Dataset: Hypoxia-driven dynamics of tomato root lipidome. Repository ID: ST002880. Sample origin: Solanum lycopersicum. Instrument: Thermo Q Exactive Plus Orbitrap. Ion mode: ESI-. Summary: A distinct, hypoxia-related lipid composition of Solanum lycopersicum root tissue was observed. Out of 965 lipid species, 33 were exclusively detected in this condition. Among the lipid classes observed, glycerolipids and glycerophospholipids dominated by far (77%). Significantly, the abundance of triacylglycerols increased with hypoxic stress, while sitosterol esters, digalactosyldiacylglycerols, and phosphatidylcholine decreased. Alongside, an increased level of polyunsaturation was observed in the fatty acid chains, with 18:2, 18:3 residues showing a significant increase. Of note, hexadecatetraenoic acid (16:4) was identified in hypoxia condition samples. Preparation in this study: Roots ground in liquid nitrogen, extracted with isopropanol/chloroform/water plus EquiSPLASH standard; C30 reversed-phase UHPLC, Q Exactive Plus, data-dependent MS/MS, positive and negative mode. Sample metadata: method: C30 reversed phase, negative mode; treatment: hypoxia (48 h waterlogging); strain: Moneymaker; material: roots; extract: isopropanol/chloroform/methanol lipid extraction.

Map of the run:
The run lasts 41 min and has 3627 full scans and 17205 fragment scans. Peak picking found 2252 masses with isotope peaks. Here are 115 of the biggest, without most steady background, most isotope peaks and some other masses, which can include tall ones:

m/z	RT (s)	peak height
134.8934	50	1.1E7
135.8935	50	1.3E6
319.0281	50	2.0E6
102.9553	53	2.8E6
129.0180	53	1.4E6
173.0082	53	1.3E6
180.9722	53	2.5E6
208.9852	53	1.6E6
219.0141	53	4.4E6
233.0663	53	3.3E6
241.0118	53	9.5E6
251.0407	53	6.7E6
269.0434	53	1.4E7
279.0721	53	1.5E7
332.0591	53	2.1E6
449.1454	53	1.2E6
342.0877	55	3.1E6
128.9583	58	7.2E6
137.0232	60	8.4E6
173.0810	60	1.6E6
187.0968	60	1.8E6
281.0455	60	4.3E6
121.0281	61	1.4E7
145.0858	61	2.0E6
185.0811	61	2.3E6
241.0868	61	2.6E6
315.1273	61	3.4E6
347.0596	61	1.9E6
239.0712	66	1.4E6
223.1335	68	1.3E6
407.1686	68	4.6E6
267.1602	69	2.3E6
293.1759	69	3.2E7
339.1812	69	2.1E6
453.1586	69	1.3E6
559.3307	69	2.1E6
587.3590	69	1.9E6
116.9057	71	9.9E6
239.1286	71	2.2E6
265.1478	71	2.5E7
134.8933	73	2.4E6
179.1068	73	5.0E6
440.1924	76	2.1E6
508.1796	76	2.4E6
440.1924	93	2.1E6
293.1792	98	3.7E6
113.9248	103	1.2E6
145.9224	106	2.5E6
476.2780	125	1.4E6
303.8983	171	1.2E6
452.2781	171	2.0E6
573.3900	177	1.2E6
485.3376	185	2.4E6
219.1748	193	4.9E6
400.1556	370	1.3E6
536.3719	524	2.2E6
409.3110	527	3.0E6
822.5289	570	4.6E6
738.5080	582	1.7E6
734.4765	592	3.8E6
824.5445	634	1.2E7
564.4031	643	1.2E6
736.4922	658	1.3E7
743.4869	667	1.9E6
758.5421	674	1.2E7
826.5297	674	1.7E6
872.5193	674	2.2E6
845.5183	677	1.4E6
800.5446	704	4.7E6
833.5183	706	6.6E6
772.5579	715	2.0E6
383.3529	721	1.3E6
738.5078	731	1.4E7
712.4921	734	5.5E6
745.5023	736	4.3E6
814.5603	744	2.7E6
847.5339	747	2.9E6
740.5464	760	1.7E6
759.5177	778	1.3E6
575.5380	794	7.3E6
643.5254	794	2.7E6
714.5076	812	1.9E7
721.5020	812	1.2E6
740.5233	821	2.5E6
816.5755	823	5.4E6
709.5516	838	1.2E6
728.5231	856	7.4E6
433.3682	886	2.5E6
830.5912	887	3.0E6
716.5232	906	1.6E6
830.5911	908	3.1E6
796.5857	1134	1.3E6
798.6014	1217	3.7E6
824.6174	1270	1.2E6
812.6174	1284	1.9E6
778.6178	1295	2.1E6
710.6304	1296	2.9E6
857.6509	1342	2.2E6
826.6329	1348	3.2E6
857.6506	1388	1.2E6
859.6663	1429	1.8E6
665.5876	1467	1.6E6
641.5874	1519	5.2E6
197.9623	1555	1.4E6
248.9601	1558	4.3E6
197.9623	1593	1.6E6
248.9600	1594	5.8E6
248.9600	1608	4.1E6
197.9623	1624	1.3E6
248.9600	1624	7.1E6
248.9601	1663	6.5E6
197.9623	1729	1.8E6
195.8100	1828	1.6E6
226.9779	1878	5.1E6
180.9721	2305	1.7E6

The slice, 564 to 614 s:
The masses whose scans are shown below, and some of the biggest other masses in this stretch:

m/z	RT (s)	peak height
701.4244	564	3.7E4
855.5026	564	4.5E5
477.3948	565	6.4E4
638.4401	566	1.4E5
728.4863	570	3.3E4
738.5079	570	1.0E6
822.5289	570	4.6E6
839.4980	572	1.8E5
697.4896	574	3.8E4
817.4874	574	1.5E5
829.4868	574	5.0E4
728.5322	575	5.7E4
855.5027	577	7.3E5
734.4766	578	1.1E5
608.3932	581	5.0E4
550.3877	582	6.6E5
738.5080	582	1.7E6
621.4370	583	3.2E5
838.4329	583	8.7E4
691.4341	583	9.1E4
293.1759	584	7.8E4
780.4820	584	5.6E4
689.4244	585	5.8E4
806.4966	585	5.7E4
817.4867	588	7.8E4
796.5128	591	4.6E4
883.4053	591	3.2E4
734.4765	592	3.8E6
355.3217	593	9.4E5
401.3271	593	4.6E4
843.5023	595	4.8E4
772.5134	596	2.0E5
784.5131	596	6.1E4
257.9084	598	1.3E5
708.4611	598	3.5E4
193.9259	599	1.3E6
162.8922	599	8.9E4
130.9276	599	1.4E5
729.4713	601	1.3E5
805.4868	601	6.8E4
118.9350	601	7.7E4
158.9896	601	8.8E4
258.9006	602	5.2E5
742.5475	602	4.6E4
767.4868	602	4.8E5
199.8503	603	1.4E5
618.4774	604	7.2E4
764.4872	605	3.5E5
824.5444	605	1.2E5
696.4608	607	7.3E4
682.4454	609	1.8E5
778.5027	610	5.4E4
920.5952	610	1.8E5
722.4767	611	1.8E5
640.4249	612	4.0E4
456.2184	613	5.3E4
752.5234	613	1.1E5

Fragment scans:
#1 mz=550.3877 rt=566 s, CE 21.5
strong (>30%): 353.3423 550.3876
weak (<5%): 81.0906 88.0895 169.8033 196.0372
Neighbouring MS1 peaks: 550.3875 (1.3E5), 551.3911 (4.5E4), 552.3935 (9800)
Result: lysophosphatidylethanolamine; LPE 23:0; C28H58NO7P; [M-H]-.
Fragment ions: 196.0372 = C5H11NO5P-; 353.3423 = C23H45O2- (loss of C5H12NO5P); 550.3876 = C28H57NO7P- (precursor)

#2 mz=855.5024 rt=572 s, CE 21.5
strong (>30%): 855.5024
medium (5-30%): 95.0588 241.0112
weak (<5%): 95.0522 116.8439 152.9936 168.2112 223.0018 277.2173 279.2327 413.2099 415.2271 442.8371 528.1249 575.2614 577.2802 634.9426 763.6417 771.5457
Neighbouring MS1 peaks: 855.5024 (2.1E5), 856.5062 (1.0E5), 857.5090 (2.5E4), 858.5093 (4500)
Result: The fragments point to phosphatidylinositol: PI 18:2_18:3, C45H77O13P, [M-H]-. Chain lengths come from the fragments; sn-positions and double-bond positions are open.
Fragment ions: 223.0018 = C6H8O7P-; 241.0112 = C6H10O8P-; 277.2173 = C18H29O2-; 279.2327 = C18H31O2-; 413.2099 = C21H34O6P-; 415.2271 = C28H31O3-; 575.2614 = C27H44O11P-; 855.5024 = C45H76O13P- (precursor)

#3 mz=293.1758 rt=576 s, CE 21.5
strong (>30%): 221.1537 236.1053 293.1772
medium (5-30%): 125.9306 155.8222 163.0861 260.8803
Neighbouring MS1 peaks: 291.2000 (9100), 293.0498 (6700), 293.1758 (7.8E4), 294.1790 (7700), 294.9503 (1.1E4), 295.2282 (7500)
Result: C17H25O4-; most likely C17H26O4 as [M-H]-. No structure assigned. Confidence 0.97.
Ranked candidates for C17H26O4 [M-H]-: CC(C)(C)C1=CC(O)(CCC(=O)O)C=C(C(C)(C)C)C1=O, p=36%; CCOC(=O)C1=CC(O)(C(C)(C)C)C(=O)C(C(C)(C)C)=C1, p=4%; (3,5-ditert-butyl-4-hydroxyphenyl) 3-hydroxypropanoate, CC(C)(C)c1cc(OC(=O)CCO)cc(C(C)(C)C)c1O, p=4%; something else, p=56%
Fragment ions: 221.1537 = C14H21O2- (loss of C3H4O2); 236.1053 = C13H16O4-•; 293.1772 = C17H25O4- (precursor)

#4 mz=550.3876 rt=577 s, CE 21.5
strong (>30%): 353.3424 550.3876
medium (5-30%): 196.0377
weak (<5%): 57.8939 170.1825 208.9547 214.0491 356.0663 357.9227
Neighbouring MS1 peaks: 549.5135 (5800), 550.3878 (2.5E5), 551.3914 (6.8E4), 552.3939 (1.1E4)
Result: Level 3: LPE 23:0 | C28H58NO7P | [M-H]-.
Fragment ions: 196.0377 = C5H11NO5P-; 353.3424 = C23H45O2- (loss of C5H12NO5P); 550.3876 = C28H57NO7P- (precursor)

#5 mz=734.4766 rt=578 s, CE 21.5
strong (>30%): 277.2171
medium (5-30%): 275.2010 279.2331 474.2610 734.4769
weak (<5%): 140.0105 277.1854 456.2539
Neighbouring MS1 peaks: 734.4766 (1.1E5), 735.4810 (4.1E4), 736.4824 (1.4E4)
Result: phosphatidylethanolamine; PE 18:3_18:3; C41H70NO8P; [M-H]-.
Fragment ions: 275.2010 = C18H27O2-; 277.2171 = C18H29O2-; 279.2331 = C18H31O2-; 474.2610 = C23H41NO7P-; 734.4769 = C41H69NO8P- (precursor)

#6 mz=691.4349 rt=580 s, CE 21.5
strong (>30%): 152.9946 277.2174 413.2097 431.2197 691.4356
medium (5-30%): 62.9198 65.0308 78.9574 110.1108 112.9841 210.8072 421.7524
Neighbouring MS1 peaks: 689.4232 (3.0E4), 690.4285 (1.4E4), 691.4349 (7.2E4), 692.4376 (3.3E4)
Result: Lipid: PA 18:3_18:3 (C39H65O8P, [M-H]-).
Fragment ions: 277.2174 = C18H29O2-; 413.2097 = C21H34O6P-; 431.2197 = C21H36O7P-; 691.4356 = C39H64O8P- (precursor)

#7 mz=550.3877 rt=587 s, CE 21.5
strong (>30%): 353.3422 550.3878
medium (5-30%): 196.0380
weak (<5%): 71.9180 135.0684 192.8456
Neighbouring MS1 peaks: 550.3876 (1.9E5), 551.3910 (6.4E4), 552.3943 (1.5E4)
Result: lysophosphatidylethanolamine; LPE 23:0; C28H58NO7P; [M-H]-.
Fragment ions: 196.0380 = C5H11NO5P-; 353.3422 = C23H45O2- (loss of C5H12NO5P); 550.3878 = C28H57NO7P- (precursor)

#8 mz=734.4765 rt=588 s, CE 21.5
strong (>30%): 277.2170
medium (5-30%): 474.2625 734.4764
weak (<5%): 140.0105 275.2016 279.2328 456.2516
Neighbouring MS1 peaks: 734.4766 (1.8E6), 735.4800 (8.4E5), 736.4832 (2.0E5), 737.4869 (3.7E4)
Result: Lipid: PE 18:3_18:3 (C41H70NO8P, [M-H]-).
Fragment ions: 277.2170 = C18H29O2-; 474.2625 = C23H41NO7P-; 734.4764 = C41H69NO8P- (precursor)

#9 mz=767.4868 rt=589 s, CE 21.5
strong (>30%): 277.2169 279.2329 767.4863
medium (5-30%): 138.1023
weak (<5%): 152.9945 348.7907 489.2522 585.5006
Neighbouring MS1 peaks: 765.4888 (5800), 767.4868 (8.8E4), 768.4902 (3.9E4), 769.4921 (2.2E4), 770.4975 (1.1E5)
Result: phosphatidylglycerol (or its isomer BMP); PG 18:2_18:3; C42H73O10P; [M-H]-.
Fragment ions: 277.2169 = C18H29O2-; 279.2329 = C18H31O2-; 767.4863 = C42H72O10P- (precursor)

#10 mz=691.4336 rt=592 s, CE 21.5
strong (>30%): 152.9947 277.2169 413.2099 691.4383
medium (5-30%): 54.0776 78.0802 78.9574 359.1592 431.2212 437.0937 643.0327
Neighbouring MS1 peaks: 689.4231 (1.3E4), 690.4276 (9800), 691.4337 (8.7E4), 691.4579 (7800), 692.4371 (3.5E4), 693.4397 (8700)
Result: Level 3: PA 18:3_18:3 | C39H65O8P | [M-H]-. Double-bond positions are not determined.
Fragment ions: 152.9947 = C3H6O5P-; 277.2169 = C18H29O2-; 413.2099 = C21H34O6P-; 691.4383 = C39H64O8P- (precursor)

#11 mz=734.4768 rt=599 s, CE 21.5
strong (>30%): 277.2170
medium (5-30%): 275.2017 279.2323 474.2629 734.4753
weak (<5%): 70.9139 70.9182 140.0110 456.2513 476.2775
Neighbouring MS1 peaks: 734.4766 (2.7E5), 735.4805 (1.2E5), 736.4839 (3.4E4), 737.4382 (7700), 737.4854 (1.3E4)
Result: The fragments point to phosphatidylethanolamine: PE 18:3_18:3, C41H70NO8P, [M-H]-.
Fragment ions: 275.2017 = C18H27O2-; 277.2170 = C18H29O2-; 279.2323 = C18H31O2-; 474.2629 = C23H41NO7P-; 734.4753 = C41H69NO8P- (precursor)

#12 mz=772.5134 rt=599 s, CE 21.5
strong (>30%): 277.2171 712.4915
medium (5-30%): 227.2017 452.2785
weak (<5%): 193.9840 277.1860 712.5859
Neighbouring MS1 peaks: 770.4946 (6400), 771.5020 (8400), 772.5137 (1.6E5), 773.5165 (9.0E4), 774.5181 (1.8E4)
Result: phosphatidylcholine; PC 14:0_18:3; C40H74NO8P; [M+HCOO]-.
Fragment ions: 227.2017 = C14H27O2-; 277.2171 = C18H29O2-; 452.2785 = C21H43NO7P-; 712.4915 = C39H71NO8P- (loss of C2H4O2)

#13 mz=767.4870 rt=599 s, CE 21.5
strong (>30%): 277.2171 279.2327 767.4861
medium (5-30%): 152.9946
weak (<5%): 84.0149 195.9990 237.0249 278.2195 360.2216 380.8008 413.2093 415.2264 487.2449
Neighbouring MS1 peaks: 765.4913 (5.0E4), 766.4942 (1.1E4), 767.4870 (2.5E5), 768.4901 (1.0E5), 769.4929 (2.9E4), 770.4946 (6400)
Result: [M-H]- of PG 18:2_18:3, C42H73O10P (rule-based lipid annotation). Double-bond positions are not determined.
Fragment ions: 277.2171 = C18H29O2-; 279.2327 = C18H31O2-; 487.2449 = C24H40O8P-; 767.4861 = C42H72O10P- (precursor)

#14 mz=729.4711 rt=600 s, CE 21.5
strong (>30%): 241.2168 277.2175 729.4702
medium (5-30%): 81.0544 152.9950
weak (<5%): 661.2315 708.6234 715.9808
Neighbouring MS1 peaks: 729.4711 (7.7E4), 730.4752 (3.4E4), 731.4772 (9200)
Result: Fragments are those of a phosphatidylglycerol (or its isomer BMP). Mass fits PG 15:0_18:3, C39H71O10P, as [M-H]-.
Fragment ions: 152.9950 = C3H6O5P-; 241.2168 = C15H29O2-; 277.2175 = C18H29O2-; 729.4702 = C39H70O10P- (precursor)

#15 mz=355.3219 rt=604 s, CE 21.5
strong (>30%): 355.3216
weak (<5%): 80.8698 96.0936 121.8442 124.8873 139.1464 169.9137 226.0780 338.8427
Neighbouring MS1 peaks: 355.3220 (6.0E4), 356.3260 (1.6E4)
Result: The ion is C22H43O3-. This scan alone may not settle the call.

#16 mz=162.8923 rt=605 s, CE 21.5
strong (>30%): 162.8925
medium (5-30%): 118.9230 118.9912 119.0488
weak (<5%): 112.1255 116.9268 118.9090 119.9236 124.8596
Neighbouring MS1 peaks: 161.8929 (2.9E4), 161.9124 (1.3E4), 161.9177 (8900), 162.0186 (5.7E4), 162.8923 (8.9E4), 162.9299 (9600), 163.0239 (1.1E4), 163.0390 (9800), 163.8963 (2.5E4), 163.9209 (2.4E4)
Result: Reads as inorganic or metal-containing ion. This scan alone may not settle the call. Confidence 0.78.

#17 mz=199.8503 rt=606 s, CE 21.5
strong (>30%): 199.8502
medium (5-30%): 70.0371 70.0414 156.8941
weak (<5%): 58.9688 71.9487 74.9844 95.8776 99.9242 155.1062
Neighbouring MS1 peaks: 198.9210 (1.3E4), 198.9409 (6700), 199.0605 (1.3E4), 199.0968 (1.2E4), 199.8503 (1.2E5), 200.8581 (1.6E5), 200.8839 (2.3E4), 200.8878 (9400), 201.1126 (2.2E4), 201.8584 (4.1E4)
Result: Reads as inorganic or metal-containing ion. This scan alone may not settle the call. Confidence 0.78.

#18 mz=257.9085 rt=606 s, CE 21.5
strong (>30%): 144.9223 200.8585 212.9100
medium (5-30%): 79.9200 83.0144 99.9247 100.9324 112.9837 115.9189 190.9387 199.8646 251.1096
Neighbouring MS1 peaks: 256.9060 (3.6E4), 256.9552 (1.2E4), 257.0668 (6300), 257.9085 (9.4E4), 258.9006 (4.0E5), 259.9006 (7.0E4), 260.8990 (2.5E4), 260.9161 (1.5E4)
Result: Reads as inorganic or metal-containing ion. Confidence 0.80.

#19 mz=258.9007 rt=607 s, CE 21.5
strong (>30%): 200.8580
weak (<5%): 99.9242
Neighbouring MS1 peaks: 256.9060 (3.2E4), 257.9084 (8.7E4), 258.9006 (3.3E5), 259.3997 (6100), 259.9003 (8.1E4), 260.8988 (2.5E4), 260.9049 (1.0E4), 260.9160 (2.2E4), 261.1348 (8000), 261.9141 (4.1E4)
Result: Reads as inorganic or metal-containing ion. This scan alone may not settle the call. Confidence 0.78.

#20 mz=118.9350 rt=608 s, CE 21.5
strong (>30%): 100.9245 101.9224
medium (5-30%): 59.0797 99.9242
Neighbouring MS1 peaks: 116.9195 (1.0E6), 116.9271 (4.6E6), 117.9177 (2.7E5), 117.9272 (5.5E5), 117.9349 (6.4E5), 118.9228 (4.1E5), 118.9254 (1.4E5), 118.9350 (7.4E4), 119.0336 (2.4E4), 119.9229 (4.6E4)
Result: Reads as inorganic or metal-containing ion. This scan alone may not settle the call. Confidence 0.78. The spectrum may be mixed.

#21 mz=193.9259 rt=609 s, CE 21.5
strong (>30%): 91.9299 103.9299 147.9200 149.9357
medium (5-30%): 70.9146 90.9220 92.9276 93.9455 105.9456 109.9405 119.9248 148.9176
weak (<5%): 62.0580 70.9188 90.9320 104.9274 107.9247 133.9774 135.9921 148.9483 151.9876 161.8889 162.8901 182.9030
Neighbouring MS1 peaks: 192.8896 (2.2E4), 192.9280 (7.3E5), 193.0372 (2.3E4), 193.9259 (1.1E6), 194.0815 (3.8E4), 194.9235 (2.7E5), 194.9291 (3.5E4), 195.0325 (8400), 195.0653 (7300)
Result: Reads as inorganic or metal-containing ion. Confidence 0.80.

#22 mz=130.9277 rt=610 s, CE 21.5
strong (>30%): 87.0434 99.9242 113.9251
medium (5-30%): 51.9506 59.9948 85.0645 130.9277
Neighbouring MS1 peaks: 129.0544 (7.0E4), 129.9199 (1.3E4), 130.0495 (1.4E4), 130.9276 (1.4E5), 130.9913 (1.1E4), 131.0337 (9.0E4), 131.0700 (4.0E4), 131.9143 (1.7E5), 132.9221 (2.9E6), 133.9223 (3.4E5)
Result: Reads as inorganic or metal-containing ion. Confidence 0.80. The spectrum may be mixed.

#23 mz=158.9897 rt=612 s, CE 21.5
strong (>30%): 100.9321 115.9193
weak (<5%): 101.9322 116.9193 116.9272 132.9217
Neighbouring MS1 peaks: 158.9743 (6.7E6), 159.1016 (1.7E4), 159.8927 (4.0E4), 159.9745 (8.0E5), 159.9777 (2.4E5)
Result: Reads as inorganic or metal-containing ion. Confidence 0.80. The spectrum may be mixed.

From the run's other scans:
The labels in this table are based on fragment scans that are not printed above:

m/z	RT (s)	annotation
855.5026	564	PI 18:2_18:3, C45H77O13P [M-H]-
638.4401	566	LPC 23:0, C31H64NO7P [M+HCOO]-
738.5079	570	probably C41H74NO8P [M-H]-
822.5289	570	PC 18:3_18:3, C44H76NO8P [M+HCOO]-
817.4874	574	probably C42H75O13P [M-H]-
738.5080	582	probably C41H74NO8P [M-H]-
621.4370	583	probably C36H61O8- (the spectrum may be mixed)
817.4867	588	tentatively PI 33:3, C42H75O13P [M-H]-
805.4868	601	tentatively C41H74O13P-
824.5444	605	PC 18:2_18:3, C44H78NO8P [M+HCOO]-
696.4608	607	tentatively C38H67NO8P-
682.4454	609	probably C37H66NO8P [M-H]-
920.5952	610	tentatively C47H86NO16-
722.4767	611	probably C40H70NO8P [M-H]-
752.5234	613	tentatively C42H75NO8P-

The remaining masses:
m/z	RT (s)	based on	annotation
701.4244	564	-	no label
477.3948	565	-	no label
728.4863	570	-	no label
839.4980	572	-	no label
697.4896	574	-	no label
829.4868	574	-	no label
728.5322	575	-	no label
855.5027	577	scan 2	PI 18:2_18:3, C45H77O13P [M-H]-
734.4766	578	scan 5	PE 18:3_18:3, C41H70NO8P [M-H]-
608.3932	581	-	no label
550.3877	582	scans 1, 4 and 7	LPE 23:0, C28H58NO7P [M-H]-
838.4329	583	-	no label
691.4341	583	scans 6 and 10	PA 18:3_18:3, C39H65O8P [M-H]-
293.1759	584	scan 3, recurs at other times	probably C17H26O4 [M-H]- (perhaps background, or a peak's tail)
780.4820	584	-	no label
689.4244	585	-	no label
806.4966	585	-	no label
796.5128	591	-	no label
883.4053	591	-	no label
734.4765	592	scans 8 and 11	PE 18:3_18:3, C41H70NO8P [M-H]-
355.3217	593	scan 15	probably C22H43O3-
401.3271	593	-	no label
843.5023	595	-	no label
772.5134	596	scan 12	PC 14:0_18:3, C40H74NO8P [M+HCOO]-
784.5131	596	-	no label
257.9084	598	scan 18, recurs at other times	probably an inorganic or metal-containing ion (perhaps background, or a peak's tail)
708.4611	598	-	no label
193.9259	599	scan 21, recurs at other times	probably an inorganic or metal-containing ion (perhaps background, or a peak's tail)
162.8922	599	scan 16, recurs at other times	probably an inorganic or metal-containing ion (perhaps background, or a peak's tail)
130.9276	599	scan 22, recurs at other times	probably an inorganic or metal-containing ion (perhaps background, or a peak's tail)
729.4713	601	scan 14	PG 15:0_18:3 or its isomer BMP, C39H71O10P [M-H]-
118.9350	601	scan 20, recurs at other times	probably an inorganic or metal-containing ion (perhaps background, or a peak's tail)
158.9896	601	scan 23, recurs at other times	probably an inorganic or metal-containing ion (perhaps background, or a peak's tail)
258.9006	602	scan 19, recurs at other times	probably an inorganic or metal-containing ion (perhaps background, or a peak's tail)
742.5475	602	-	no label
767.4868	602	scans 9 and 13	PG 18:2_18:3 or its isomer BMP, C42H73O10P [M-H]-
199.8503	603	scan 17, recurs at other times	probably an inorganic or metal-containing ion (perhaps background, or a peak's tail)
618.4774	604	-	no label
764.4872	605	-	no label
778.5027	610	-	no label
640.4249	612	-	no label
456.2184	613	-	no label